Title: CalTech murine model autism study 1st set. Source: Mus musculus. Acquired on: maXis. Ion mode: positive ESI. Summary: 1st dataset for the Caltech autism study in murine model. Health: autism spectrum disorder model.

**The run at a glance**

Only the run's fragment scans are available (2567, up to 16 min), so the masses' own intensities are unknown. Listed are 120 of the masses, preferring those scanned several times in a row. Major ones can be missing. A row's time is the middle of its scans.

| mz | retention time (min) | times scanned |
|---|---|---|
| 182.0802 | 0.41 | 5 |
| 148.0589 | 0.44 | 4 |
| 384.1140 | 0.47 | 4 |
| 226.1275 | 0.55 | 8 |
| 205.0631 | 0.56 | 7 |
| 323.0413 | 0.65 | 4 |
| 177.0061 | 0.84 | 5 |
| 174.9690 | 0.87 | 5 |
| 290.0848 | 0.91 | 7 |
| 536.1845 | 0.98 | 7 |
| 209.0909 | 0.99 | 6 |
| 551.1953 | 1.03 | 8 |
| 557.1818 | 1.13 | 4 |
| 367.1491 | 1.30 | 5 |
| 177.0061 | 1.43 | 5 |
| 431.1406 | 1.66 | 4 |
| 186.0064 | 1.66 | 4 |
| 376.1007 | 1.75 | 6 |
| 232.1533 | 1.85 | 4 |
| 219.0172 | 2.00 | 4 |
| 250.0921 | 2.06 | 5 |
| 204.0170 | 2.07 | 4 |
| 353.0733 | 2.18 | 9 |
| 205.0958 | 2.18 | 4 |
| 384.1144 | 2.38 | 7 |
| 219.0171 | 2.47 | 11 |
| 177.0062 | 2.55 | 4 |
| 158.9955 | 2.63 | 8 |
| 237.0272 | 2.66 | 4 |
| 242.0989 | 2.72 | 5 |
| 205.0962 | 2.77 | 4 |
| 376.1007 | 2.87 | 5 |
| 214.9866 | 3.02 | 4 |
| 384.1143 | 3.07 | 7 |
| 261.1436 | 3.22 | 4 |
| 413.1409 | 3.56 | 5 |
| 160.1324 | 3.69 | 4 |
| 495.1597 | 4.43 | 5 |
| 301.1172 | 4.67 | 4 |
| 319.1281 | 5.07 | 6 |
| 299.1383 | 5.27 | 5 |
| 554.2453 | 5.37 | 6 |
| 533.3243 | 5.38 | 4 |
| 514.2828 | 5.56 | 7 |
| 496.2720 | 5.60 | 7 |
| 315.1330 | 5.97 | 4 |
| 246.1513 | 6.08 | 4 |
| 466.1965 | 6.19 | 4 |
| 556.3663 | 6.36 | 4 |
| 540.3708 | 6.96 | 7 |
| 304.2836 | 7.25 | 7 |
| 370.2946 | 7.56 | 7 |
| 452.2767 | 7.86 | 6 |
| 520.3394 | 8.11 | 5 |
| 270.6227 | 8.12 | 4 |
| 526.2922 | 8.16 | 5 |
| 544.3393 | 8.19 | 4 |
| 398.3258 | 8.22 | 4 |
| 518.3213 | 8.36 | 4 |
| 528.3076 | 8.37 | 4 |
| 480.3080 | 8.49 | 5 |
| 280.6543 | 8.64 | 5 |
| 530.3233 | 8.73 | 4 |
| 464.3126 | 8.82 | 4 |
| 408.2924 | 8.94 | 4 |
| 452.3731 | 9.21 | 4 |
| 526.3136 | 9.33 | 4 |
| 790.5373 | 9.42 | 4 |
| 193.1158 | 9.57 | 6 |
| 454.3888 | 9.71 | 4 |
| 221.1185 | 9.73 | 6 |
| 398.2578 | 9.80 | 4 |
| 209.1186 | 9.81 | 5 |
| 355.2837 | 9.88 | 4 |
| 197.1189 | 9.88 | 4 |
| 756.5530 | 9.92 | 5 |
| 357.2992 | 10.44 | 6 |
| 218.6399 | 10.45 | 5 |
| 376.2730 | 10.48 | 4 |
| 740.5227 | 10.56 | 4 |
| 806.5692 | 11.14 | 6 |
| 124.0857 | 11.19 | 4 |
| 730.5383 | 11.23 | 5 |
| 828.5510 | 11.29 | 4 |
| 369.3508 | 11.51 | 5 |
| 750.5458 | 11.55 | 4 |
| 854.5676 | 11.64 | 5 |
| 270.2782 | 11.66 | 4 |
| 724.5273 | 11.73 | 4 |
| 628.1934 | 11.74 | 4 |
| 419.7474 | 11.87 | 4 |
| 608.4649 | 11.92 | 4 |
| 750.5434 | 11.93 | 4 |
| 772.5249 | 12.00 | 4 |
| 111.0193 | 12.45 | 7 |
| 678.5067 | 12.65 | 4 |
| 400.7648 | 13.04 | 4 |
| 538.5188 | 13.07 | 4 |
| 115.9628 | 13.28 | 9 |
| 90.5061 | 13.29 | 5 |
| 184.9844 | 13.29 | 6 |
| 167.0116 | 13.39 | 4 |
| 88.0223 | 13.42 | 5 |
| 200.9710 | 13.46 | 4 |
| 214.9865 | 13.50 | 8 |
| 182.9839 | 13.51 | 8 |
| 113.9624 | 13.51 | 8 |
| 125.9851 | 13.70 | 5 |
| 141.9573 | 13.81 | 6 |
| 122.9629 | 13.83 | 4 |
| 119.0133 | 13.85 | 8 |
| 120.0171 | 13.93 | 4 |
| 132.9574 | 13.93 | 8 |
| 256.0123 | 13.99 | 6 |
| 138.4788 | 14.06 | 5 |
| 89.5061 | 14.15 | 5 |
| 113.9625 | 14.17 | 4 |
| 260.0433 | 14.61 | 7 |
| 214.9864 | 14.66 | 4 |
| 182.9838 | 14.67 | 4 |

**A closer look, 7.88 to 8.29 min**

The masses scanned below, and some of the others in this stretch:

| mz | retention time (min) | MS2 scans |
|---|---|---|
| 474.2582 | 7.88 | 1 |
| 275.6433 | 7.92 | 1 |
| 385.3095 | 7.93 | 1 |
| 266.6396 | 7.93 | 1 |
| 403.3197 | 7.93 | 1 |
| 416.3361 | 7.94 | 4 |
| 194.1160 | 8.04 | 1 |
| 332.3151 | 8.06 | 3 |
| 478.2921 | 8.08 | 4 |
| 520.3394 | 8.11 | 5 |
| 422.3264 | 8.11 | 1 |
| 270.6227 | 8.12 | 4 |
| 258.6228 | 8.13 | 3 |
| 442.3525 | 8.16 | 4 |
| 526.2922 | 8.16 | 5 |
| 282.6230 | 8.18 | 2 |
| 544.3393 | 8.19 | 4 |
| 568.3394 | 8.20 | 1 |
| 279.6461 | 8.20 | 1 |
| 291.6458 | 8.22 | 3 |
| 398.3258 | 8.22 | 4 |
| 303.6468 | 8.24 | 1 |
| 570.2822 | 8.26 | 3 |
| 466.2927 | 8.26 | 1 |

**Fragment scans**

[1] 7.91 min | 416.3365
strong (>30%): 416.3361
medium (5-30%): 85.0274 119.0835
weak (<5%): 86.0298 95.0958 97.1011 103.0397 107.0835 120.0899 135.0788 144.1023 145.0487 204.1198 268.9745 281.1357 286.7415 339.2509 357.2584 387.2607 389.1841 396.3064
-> Level 3: CAR 16:0;O | C23H45NO5 | [M+H]+.
Annotated peaks: 85.0274 = C4H5O2+; 97.1011 = C7H13+; 135.0788 = C9H11O+; 145.0487 = C6H9O4+; 339.2509 = C20H35O4+; 416.3361 = C23H46NO5+ precursor

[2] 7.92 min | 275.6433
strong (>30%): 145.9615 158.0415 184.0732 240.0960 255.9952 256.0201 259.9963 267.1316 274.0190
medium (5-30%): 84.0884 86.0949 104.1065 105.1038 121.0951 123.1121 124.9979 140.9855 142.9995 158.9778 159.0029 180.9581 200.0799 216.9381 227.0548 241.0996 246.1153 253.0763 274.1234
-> Unassigned.

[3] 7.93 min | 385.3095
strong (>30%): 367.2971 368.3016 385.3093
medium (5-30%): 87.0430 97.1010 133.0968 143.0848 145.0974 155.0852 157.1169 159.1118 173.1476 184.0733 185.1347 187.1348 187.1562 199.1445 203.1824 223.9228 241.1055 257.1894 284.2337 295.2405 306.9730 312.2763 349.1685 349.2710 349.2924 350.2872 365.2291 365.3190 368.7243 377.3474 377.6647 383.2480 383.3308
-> Best ion formula, uncertain: C26H41O2+.

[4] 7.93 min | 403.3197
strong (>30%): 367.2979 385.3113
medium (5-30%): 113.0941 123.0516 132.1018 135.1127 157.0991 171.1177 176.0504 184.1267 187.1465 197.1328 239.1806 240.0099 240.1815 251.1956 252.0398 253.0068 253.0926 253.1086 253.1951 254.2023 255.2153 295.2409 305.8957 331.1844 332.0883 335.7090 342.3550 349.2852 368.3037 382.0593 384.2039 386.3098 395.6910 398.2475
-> Ion formula C26H43O3+; adduct and structure open.
Annotated peaks: 157.0991 = C12H13+; 187.1465 = C14H19+; 349.2852 = C26H37+ (loss of 3 H2O); 367.2979 = C26H39O+ (loss of 2 H2O)

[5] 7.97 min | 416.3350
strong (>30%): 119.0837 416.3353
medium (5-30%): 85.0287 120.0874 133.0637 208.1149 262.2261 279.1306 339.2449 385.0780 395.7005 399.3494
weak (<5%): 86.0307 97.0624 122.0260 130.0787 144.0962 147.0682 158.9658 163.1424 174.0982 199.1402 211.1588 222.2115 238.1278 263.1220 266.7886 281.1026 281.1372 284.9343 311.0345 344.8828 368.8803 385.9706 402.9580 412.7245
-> Best ion formula, uncertain: C23H46NO5+. A better scan would help confirm this.

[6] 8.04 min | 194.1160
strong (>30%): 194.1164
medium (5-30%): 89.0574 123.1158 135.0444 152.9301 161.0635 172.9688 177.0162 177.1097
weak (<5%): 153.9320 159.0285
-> Best ion formula, uncertain: C11H16NO2+. A better scan would help confirm this.

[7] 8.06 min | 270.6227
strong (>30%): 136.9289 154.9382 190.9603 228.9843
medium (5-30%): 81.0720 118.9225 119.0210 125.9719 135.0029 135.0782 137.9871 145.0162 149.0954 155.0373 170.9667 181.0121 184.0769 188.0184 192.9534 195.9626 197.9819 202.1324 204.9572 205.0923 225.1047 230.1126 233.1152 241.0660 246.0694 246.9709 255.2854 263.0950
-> Reads as inorganic or metal-containing ion. A better scan would help confirm this.

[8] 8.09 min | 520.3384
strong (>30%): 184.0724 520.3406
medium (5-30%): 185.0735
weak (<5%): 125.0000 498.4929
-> Likely formula C26H50NO7P ([M+H]+, ion C26H51NO7P+).
Annotated peaks: 125.0000 = C2H6O4P+; 184.0724 = C5H15NO4P+; 520.3406 = C26H51NO7P+ precursor

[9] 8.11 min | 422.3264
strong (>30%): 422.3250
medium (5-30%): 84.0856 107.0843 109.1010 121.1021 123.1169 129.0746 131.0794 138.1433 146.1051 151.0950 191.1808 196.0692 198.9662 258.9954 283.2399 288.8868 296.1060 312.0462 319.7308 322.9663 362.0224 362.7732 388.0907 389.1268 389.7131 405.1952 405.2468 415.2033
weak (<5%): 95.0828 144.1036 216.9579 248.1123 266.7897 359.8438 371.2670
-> Best ion formula, uncertain: C25H44NO4+.

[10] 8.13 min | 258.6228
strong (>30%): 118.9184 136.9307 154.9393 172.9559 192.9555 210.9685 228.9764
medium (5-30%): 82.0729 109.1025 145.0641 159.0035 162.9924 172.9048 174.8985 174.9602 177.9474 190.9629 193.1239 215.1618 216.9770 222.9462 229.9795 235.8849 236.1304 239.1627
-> Reads as inorganic or metal-containing ion.

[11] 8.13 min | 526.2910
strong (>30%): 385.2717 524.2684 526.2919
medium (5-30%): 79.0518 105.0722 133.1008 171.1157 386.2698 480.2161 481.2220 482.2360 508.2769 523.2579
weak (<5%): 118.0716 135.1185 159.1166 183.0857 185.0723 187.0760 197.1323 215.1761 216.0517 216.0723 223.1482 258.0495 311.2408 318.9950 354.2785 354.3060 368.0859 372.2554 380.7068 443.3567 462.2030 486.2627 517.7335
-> LPE 22:6, C27H44NO7P, [M+H]+; lysophosphatidylethanolamine by its class-specific fragments. Double-bond position and branching are not determined.
Annotated peaks: 133.1008 = C10H13+; 159.1166 = C12H15+; 171.1157 = C13H15+; 197.1323 = C15H17+; 223.1482 = C17H19+; 258.0495 = C10H13NO5P+; 354.2785 = C24H36NO+; 385.2717 = C25H37O3+; 508.2769 = C27H43NO6P+ (loss of H2O); 526.2919 = C27H45NO7P+ precursor

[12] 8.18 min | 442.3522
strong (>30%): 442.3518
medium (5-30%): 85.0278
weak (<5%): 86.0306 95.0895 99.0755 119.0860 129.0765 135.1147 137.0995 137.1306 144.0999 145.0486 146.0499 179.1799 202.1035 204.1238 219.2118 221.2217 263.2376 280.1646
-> Lipid: CAR 18:1;O (C25H47NO5, [M+H]+).
Annotated peaks: 85.0278 = C4H5O2+; 137.1306 = C10H17+; 144.0999 = C7H14NO2+; 145.0486 = C6H9O4+; 442.3518 = C25H48NO5+ precursor

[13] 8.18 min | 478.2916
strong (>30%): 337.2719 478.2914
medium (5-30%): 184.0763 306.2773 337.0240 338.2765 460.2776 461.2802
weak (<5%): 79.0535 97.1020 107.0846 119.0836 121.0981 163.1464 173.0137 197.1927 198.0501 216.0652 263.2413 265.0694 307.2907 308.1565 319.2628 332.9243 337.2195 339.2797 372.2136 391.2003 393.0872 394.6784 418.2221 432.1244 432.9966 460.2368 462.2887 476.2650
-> Ion formula C23H45NO7P+; adduct and structure open.
Annotated peaks: 216.0652 = C12H10NO3+; 306.2773 = C20H36NO+; 319.2628 = C21H35O2+; 337.2719 = C21H37O3+; 460.2776 = C23H43NO6P+ (loss of H2O); 478.2914 = C23H45NO7P+ precursor

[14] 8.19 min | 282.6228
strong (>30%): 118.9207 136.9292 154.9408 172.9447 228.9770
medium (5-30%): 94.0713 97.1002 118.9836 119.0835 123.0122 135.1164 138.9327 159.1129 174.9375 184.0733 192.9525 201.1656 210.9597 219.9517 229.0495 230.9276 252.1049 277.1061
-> Reads as inorganic or metal-containing ion. A better scan would help confirm this.

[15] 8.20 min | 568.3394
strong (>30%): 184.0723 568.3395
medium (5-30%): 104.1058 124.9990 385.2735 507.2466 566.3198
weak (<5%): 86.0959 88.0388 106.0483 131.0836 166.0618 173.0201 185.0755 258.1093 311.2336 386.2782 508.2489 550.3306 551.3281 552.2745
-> LPC 22:6, C30H50NO7P, [M+H]+; lysophosphatidylcholine by its class-specific fragments.
Annotated peaks: 86.0959 = C5H12N+; 104.1058 = C5H14NO+; 106.0483 = C3H8NO3+; 124.9990 = C2H6O4P+; 184.0723 = C5H15NO4P+; 568.3395 = C30H51NO7P+ precursor

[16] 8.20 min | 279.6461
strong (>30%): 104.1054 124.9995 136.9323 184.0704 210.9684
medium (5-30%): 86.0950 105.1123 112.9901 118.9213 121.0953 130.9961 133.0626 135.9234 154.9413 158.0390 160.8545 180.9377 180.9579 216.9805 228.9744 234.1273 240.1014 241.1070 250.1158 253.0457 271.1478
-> Unknown.

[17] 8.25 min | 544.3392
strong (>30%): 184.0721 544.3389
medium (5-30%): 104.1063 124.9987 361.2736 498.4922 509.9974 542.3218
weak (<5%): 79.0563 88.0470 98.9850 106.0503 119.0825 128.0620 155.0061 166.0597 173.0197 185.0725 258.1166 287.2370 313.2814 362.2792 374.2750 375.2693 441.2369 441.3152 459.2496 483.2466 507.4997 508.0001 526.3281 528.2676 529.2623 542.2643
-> Fragments are those of a lysophosphatidylcholine. Mass fits LPC 20:4, C28H50NO7P, as [M+H]+.
Annotated peaks: 104.1063 = C5H14NO+; 106.0503 = C3H8NO3+; 124.9987 = C2H6O4P+; 173.0197 = C3H10O6P+; 184.0721 = C5H15NO4P+; 526.3281 = C28H49NO6P+ (loss of H2O); 544.3389 = C28H51NO7P+ precursor

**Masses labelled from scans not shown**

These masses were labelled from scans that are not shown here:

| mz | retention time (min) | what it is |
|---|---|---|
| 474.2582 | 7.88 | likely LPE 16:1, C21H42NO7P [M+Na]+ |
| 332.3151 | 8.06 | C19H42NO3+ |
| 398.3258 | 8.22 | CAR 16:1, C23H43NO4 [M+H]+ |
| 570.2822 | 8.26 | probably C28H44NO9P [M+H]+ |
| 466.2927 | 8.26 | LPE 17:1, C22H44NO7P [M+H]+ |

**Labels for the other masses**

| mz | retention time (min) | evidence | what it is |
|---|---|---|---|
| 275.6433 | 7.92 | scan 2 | unknown |
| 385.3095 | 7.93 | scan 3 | tentatively C26H41O2+ |
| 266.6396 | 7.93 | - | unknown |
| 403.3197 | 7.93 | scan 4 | C26H43O3+ |
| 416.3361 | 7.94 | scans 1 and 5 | CAR 16:0;O, C23H45NO5 [M+H]+ |
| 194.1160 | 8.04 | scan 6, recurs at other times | tentatively C11H16NO2+ (perhaps background, or a peak's tail) |
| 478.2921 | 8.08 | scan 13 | C23H45NO7P+ |
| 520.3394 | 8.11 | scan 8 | probably C26H50NO7P [M+H]+ |
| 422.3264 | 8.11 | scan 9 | tentatively C25H44NO4+ |
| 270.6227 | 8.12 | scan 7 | probably an inorganic or metal-containing ion |
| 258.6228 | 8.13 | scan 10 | probably an inorganic or metal-containing ion |
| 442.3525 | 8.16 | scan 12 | CAR 18:1;O, C25H47NO5 [M+H]+ |
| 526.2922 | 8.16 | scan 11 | LPE 22:6, C27H44NO7P [M+H]+ |
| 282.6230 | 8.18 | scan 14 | probably an inorganic or metal-containing ion |
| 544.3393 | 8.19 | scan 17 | LPC 20:4, C28H50NO7P [M+H]+ |
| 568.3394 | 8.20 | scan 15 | LPC 22:6, C30H50NO7P [M+H]+ |
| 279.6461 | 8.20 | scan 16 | unknown |
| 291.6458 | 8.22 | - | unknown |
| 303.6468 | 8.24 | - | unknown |